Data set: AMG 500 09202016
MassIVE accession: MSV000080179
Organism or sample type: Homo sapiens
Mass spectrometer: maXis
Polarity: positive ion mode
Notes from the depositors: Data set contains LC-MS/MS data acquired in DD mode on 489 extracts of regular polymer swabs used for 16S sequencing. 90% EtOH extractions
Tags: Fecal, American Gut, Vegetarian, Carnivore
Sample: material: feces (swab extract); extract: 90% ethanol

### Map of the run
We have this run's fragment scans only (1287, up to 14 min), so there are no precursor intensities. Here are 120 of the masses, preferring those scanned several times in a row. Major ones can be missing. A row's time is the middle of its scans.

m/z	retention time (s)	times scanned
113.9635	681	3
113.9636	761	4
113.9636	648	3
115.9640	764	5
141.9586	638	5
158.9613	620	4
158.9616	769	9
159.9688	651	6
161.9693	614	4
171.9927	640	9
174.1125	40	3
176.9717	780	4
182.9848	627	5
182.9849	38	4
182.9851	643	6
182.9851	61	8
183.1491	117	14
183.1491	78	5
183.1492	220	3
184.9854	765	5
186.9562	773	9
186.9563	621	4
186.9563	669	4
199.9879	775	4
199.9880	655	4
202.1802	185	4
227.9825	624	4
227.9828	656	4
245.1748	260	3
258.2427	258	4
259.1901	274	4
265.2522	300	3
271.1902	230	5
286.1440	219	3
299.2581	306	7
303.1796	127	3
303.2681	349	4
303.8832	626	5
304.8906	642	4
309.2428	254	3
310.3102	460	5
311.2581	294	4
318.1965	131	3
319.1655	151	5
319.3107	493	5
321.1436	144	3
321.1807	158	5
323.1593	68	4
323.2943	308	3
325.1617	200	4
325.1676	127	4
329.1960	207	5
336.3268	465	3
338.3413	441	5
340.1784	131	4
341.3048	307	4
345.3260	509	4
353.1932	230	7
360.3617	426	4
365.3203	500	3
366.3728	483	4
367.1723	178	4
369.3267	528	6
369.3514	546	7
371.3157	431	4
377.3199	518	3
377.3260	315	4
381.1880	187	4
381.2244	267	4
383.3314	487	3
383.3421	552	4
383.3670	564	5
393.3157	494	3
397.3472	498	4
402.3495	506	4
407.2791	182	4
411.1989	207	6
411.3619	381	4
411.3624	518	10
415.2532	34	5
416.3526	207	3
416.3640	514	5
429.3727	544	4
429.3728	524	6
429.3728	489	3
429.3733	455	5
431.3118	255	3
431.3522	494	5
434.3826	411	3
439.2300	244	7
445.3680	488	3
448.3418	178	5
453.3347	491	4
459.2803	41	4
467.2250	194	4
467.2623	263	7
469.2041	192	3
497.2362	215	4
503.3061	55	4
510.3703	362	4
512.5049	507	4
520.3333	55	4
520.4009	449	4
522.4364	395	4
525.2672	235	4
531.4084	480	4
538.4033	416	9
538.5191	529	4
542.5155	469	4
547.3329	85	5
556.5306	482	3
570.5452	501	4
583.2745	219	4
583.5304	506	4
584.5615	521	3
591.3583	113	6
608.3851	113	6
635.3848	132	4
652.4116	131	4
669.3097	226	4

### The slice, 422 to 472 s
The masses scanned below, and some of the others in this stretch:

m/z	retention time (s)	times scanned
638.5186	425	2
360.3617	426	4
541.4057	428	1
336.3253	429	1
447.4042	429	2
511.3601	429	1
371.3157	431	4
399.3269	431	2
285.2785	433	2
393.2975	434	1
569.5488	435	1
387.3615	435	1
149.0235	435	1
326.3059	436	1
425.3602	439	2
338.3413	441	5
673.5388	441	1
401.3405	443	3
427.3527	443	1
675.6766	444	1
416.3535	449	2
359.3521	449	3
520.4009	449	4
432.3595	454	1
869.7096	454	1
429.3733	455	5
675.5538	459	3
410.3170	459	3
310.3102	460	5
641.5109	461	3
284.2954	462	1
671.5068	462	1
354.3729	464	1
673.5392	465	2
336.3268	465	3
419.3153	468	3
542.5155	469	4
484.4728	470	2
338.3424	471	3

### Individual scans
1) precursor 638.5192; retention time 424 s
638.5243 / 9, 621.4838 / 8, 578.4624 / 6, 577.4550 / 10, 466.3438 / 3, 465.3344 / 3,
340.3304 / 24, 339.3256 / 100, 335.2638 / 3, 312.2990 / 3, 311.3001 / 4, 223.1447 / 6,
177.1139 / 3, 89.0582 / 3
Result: C34H72NO9+; most likely C34H68O9 as [M+NH4]+. No structure assigned. A better scan would help confirm this.
Chance of each structure for C34H68O9 [M+NH4]+:
- CCCCCCCCCCCCCCCCCCCC(=O)OCCOCCOCCOCCOCCOCCOCCO (in silico) (0.14)
- none of these (0.86)
Peaks:
- m/z 339.3256 C22H43O2+
- m/z 578.4624 C31H64NO8+ (loss of C3H8O)
- m/z 638.5243 C34H72NO9+ (precursor)

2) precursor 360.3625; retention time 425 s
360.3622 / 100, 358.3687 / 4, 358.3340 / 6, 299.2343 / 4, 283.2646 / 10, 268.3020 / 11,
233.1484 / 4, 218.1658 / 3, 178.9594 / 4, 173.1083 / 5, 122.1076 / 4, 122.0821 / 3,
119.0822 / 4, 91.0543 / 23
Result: [M]+ of C25H46N; a weak lead is Cetalkonium, CCCCCCCCCCCCCCCC[N+](C)(C)Cc1ccccc1 or something close to it.

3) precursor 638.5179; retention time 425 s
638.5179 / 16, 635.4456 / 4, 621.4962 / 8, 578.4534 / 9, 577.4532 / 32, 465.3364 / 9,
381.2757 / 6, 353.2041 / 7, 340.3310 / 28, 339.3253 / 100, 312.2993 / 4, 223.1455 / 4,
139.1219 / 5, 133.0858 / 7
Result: Composition C34H72NO9+; not identified further.
Peaks:
- m/z 339.3253 C22H43O2+

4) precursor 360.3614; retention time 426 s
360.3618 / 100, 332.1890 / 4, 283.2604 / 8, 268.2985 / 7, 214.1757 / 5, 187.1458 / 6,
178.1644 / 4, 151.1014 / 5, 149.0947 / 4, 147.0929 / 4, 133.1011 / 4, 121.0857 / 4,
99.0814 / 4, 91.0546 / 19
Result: [M]+ of C25H46N; a weak lead is Cetalkonium, CCCCCCCCCCCCCCCC[N+](C)(C)Cc1ccccc1 or something close to it.

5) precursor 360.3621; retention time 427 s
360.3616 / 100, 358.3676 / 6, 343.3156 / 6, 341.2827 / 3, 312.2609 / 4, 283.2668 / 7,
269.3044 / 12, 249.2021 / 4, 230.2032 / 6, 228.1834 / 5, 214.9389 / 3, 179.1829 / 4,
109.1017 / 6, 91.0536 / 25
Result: Composition C25H46N+; not identified further.

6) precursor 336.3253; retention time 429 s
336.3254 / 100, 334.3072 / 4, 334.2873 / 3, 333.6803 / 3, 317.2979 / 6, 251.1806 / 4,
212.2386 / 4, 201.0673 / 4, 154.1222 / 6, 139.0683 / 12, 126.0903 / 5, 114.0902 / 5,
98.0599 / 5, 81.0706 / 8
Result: Composition C22H42NO+; not identified further. A better scan would help confirm this.

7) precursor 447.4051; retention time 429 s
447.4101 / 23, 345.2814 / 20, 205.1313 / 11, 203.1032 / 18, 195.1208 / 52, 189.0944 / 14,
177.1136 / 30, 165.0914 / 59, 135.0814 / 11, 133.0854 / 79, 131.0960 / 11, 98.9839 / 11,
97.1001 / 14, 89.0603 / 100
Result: Composition C26H55O5+; not identified further. A better scan would help confirm this.

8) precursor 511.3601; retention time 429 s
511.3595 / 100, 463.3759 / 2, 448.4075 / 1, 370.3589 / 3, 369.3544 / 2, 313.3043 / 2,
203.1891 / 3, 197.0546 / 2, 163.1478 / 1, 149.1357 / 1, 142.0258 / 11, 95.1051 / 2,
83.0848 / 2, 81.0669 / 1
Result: Low-mass fragments fit 163.1478 C12H19+, 83.0848 C6H11+. No confident formula. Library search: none.

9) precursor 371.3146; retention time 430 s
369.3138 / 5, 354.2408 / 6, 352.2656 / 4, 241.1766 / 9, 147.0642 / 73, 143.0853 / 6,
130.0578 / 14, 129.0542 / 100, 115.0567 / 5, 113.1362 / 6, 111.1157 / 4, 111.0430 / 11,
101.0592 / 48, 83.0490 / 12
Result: [M+H]+ of C22H42O4; best candidate, uncertain: Di(2-ethylhexyl) adipate, CCCCC(CC)COC(=O)CCCCC(=O)OCC(CC)CCCC. Likely class: Fatty Acyls.
Chance of each structure for C22H42O4 [M+H]+:
- Di(2-ethylhexyl) adipate, CCCCC(CC)COC(=O)CCCCC(=O)OCC(CC)CCCC (0.70)
- bis(2,2,4-trimethylpentyl) hexanedioate, CC(C)CC(C)(C)COC(=O)CCCCC(=O)OCC(C)(C)CC(C)C (0.05)
- Dioctyl adipate, CCCCCCCCOC(=O)CCCCC(=O)OCCCCCCCC (0.04)
- none of these (0.21)
Peaks:
- m/z 83.0490 C5H7O+
- m/z 101.0592 C5H9O2+
- m/z 111.0430 C6H7O2+
- m/z 111.1157 C8H15+
- m/z 129.0542 C6H9O3+
- m/z 143.0853 C11H11+
- m/z 147.0642 C6H11O4+

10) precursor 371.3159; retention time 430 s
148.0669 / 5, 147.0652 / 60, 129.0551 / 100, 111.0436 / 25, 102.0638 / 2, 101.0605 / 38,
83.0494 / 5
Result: [M+H]+ of C22H42O4; a weak lead is 2-(2-hydroxyethoxy)ethyl (Z)-octadec-9-enoate, CCCCCCCCC=CCCCCCCCC(=O)OCCOCCO or something close to it. Likely class: Fatty Acyls. A better scan would help confirm this.
Peaks:
- m/z 83.0494 C5H7O+
- m/z 101.0605 C5H9O2+
- m/z 111.0436 C6H7O2+
- m/z 129.0551 C6H9O3+
- m/z 147.0652 C6H11O4+

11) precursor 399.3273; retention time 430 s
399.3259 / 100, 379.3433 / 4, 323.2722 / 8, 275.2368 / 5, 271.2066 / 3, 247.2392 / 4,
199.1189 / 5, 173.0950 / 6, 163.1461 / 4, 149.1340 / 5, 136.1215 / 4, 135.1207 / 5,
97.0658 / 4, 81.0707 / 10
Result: Ion formula probably C27H43O2+. A better scan would help confirm this.

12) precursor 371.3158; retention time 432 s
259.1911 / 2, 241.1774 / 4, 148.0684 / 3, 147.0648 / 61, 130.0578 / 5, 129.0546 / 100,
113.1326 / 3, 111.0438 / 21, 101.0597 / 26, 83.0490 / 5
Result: C22H42O4, seen as [M+H]+. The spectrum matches Di(2-ethylhexyl) adipate, CCCCC(CC)COC(=O)CCCCC(=O)OCC(CC)CCCC (MSI level 2). Compound class: Lipids and lipid-like molecules / Fatty Acyls.
Peaks:
- m/z 101.0597 C5H9O2+
- m/z 111.0438 C6H7O2+
- m/z 129.0546 C6H9O3+
- m/z 147.0648 C6H11O4+
- m/z 259.1911 C14H27O4+ (piece *OC(=O)CCCCC(=O)OCC(CC)CCCC)

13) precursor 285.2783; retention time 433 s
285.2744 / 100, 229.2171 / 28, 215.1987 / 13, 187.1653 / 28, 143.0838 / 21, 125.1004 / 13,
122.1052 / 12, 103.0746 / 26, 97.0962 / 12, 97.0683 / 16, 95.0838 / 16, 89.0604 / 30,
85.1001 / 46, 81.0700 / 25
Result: Low-mass fragments fit 89.0604 C4H9O2+, 81.0700 C6H9+. Possible markers: 89.0604 (polyethylene glycol unit). No confident formula. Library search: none.

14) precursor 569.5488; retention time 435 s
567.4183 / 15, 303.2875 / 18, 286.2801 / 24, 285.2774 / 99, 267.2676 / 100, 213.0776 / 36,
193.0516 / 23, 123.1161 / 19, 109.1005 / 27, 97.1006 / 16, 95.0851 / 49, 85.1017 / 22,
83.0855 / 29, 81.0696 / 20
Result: Composition C36H73O4+; not identified further.
Peaks:
- m/z 81.0696 C6H9+
- m/z 83.0855 C6H11+
- m/z 85.1017 C6H13+
- m/z 95.0851 C7H11+
- m/z 97.1006 C7H13+
- m/z 109.1005 C8H13+
- m/z 123.1161 C9H15+
- m/z 267.2676 C18H35O+
- m/z 285.2774 C18H37O2+
- m/z 303.2875 C18H39O3+

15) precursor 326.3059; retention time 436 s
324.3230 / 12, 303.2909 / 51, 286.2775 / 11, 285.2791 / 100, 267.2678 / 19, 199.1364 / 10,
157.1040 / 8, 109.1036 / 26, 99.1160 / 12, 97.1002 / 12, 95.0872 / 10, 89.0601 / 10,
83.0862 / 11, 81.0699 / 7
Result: Ion formula probably C20H40NO2+.
Peaks:
- m/z 81.0699 C6H9+
- m/z 83.0862 C6H11+
- m/z 97.1002 C7H13+
- m/z 99.1160 C7H15+
- m/z 267.2678 C18H35O+ (loss of C2H5NO)
- m/z 285.2791 C18H37O2+ (loss of C2H3N)

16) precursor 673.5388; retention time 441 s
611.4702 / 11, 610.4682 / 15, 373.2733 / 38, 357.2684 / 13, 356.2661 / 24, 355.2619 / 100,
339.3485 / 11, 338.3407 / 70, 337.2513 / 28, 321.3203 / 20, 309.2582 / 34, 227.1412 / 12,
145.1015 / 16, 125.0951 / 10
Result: C42H73O6+; most likely C42H72O6 as [M+H]+. No structure assigned. Likely class: Steroids and steroid derivatives.
Peaks:
- m/z 125.0951 C8H13O+
- m/z 145.1015 C11H13+
- m/z 309.2582 C23H33+
- m/z 337.2513 C24H33O+
- m/z 355.2619 C24H35O2+
- m/z 373.2733 C24H37O3+

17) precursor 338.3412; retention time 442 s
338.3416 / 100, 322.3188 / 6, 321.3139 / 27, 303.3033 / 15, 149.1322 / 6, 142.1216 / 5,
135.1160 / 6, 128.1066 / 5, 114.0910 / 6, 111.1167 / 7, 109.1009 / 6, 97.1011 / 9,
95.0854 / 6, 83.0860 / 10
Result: [M+H]+ of FA 22:1 amide, C22H43NO; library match, given at the level the spectrum supports. The chain is known only by its carbons and double bonds. Compound class: fatty acid amide.
Peaks:
- m/z 83.0860 C6H11+
- m/z 95.0854 C7H11+
- m/z 97.1011 C7H13+
- m/z 109.1009 C8H13+
- m/z 111.1167 C8H15+
- m/z 114.0910 C6H12NO+
- m/z 128.1066 C7H14NO+
- m/z 135.1160 C10H15+
- m/z 142.1216 C8H16NO+ (loss of C14H28)
- m/z 149.1322 C11H17+
- m/z 303.3033 C22H39+ (loss of H2O + NH3)
- m/z 321.3139 C22H41O+ (loss of NH3)
- m/z 338.3416 C22H44NO+ (precursor)

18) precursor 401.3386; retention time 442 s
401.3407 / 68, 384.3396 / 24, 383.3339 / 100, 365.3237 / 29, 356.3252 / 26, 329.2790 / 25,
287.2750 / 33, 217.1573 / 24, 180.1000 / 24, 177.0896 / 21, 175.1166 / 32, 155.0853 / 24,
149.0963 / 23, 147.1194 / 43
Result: Composition C27H45O2+; not identified further. A better scan would help confirm this. Much of the strong signal is not assigned to this ion.

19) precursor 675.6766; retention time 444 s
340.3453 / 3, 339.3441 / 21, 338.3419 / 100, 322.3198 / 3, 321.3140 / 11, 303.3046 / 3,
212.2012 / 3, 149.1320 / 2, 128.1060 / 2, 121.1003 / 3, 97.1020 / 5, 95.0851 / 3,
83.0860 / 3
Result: Appears at about the same time as scan 17, and the two masses fit one molecule, C22H43NO, as [M+H]+ there and [2M+H]+ here. So this ion is probably C44H87N2O2+.
Peaks:
- m/z 97.1020 C7H13+
- m/z 321.3140 C22H41O+
- m/z 338.3419 C22H44NO+

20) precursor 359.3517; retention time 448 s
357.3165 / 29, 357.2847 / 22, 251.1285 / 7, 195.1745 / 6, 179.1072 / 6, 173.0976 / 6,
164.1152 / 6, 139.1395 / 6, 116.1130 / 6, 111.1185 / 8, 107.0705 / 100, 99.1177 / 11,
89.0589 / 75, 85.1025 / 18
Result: Ion formula probably C22H47O3+. A better scan would help confirm this.
Chance of each structure for C22H46O3 [M+H]+:
- 2-(2-octadecoxyethoxy)ethanol, CCCCCCCCCCCCCCCCCCOCCOCCO (0.11)
- 2-methoxy-3-octadecoxypropan-1-ol, CCCCCCCCCCCCCCCCCCOCC(CO)OC (0.10)
- 2-[2-(16-methylheptadecoxy)ethoxy]ethanol, CC(C)CCCCCCCCCCCCCCCOCCOCCO (0.06)
- 1-methoxy-3-octadecoxypropan-2-ol, CCCCCCCCCCCCCCCCCCOCC(O)COC (0.06)
- none of these (0.67)
Peaks:
- m/z 107.0705 C4H11O3+
- m/z 195.1745 C13H23O+

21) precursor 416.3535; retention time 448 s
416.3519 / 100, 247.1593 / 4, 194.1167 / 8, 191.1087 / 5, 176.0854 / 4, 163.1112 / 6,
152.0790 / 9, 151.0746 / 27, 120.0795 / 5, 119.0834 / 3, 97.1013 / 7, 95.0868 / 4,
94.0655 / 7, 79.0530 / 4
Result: Ion formula probably C27H46NO2+. A better scan would help confirm this.

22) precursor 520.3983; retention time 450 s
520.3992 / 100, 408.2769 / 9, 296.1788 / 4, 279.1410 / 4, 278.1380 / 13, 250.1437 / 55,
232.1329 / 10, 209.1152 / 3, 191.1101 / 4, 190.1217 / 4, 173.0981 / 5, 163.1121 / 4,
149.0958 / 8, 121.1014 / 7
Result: Low-mass fragments fit 163.1121 C11H15O+, 121.1014 C9H13+. No confident formula. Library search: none.

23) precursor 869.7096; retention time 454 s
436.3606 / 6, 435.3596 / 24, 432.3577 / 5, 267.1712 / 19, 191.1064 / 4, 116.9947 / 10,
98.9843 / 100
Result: [2M+H]+ of C24H51O4P; best candidate, uncertain: Tris(2-ethylhexyl)phosphate, CCCCC(CC)COP(=O)(OCC(CC)CCCC)OCC(CC)CCCC. Another ion of the same compound would help confirm this.
Peaks:
- m/z 98.9843 H4O4P+
- m/z 191.1064 C12H15O2+
- m/z 267.1712 C12H28O4P+

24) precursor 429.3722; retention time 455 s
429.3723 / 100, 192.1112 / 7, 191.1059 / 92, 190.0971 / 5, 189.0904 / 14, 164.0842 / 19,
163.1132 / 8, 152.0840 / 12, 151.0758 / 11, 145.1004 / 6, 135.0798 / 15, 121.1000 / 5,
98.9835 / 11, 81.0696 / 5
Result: Composition C29H49O2+; not identified further. A better scan would help confirm this.
Peaks:
- m/z 81.0696 C6H9+
- m/z 135.0798 C9H11O+
- m/z 145.1004 C11H13+
- m/z 151.0758 C9H11O2+
- m/z 189.0904 C12H13O2+
- m/z 191.1059 C12H15O2+
- m/z 429.3723 C29H49O2+ (precursor)

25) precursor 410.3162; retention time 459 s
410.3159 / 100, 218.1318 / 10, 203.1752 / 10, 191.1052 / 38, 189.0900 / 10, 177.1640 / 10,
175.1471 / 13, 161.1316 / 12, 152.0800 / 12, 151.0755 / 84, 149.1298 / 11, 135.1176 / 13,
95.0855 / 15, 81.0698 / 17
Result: Low-mass fragments fit 161.1316 C12H17+, 95.0855 C7H11+, 81.0698 C6H9+. No confident formula. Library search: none.

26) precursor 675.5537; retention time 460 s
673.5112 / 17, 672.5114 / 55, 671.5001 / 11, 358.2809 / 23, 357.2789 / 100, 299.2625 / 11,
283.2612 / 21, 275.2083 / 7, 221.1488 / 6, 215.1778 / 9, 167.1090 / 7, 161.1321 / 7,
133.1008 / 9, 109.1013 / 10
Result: Ion formula probably C42H75O6+. A better scan would help confirm this.

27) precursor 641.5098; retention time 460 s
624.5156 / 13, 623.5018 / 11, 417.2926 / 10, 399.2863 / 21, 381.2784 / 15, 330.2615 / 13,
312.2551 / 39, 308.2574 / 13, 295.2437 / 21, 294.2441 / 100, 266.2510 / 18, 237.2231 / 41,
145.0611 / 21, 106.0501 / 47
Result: Composition C36H69N2O7+; not identified further. A better scan would help confirm this.

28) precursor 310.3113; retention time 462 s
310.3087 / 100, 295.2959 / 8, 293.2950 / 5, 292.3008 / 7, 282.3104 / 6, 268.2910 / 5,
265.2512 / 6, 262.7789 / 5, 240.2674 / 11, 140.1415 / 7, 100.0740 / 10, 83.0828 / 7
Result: Ion formula probably C20H40NO+. A better scan would help confirm this.

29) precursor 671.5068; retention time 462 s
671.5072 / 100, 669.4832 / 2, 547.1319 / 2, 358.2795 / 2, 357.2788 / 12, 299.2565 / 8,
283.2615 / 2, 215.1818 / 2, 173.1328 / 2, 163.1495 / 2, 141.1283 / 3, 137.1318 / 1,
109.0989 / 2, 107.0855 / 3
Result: Low-mass fragments fit 173.1328 C13H17+, 137.1318 C10H17+, 107.0855 C8H11+. No confident formula. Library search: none.

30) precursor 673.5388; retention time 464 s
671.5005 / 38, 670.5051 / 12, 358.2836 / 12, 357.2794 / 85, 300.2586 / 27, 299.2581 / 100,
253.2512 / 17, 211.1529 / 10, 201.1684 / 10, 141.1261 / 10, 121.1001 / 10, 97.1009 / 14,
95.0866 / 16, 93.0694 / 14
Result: Ion formula probably C42H73O6+.
Peaks:
- m/z 93.0694 C7H9+
- m/z 97.1009 C7H13+
- m/z 121.1001 C9H13+
- m/z 253.2512 C17H33O+
- m/z 299.2581 C18H35O3+
- m/z 357.2794 C24H37O2+

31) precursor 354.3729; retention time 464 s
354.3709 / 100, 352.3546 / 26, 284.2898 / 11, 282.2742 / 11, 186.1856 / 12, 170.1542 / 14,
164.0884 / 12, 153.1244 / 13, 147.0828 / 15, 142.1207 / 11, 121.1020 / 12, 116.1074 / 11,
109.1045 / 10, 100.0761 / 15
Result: Ion formula probably C23H48NO+. A better scan would help confirm this.

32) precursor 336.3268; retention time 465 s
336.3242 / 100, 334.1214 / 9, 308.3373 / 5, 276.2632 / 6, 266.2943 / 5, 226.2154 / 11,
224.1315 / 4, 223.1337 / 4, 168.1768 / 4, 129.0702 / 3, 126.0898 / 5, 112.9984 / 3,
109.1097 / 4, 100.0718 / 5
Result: Low-mass fragments fit 129.0702 C10H9+. No confident formula. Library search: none.

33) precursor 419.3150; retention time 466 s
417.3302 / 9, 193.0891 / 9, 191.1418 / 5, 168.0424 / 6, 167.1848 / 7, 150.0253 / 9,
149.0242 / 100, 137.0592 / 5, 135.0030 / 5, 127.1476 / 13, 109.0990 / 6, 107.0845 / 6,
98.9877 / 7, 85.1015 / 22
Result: Ion formula probably C26H43O4+.

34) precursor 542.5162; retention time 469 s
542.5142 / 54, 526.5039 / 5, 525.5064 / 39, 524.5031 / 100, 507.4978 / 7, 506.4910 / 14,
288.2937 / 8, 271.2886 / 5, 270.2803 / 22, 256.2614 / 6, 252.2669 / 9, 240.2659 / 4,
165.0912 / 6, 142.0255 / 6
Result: C33H68NO4+; most likely C33H67NO4 as [M+H]+. No structure assigned. Likely class: Sphingolipids.
Peaks:
- m/z 165.0912 C10H13O2+
- m/z 252.2669 C17H34N+
- m/z 506.4910 C33H64NO2+ (loss of 2 H2O)
- m/z 524.5031 C33H66NO3+ (loss of H2O)
- m/z 542.5142 C33H68NO4+ (precursor)

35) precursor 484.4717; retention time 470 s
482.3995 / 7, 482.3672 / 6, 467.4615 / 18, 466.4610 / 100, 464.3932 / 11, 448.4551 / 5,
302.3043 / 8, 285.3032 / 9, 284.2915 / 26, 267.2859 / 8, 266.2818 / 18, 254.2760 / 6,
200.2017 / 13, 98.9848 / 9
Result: C30H62NO3+; most likely C30H61NO3 as [M+H]+. No structure assigned. A better scan would help confirm this.
Peaks:
- m/z 200.2017 C12H26NO+
- m/z 302.3043 C18H40NO2+ (loss of C12H22O)
- m/z 466.4610 C30H60NO2+ (loss of H2O)

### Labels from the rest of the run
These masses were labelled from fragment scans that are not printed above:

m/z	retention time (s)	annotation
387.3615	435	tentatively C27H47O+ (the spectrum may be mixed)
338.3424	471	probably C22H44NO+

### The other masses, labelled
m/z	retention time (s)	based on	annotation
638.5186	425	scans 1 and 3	probably C34H68O9 [M+NH4]+
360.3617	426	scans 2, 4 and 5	tentatively Cetalkonium or an isomer, C25H46N [M]+, usually a lab contaminant
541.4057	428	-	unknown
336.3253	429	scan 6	probably C22H42NO+
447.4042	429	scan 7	probably C26H55O5+
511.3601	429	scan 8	unknown
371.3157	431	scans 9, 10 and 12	putatively Di(2-ethylhexyl) adipate, C22H42O4 [M+H]+, usually a lab contaminant
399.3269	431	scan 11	tentatively C27H43O2+
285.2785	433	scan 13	unknown
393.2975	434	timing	probably [M+Na]+ of the molecule that gives 371.3157 (putatively Di(2-ethylhexyl) adipate), usually a lab contaminant
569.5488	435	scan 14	C36H73O4+
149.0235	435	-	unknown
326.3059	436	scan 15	tentatively C20H40NO2+
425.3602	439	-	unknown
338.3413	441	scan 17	putatively FA 22:1 amide, C22H43NO [M+H]+, usually a lab contaminant
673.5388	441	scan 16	probably C42H72O6 [M+H]+
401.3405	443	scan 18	probably C27H45O2+ (the spectrum may be mixed)
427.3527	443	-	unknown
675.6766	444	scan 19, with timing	probably [2M+H]+ of the molecule that gives 338.3413 (putatively FA 22:1 amide), usually a lab contaminant
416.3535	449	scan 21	tentatively C27H46NO2+
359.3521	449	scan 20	tentatively C22H47O3+
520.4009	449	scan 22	unknown
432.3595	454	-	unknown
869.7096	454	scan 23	tentatively Tris(2-ethylhexyl)phosphate, C24H51O4P [2M+H]+, usually a lab contaminant
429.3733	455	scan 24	probably C29H49O2+
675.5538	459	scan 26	tentatively C42H75O6+
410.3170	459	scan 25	unknown
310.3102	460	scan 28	tentatively C20H40NO+
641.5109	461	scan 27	probably C36H69N2O7+
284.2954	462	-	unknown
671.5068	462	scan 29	unknown
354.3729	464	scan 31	tentatively C23H48NO+
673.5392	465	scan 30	tentatively C42H73O6+
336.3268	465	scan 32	unknown
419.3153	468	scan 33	tentatively C26H43O4+
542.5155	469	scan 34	probably C33H67NO4 [M+H]+
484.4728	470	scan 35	probably C30H61NO3 [M+H]+

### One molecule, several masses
- At 431 s, 2 masses probably come from one molecule, putatively Di(2-ethylhexyl) adipate (C22H42O4), usually a lab contaminant: 371.3157 [M+H]+ and 393.2975 [M+Na]+.
- At 441 s, 2 masses probably come from one molecule, putatively FA 22:1 amide (C22H43NO), usually a lab contaminant: 338.3413 [M+H]+ and 675.6766 [2M+H]+.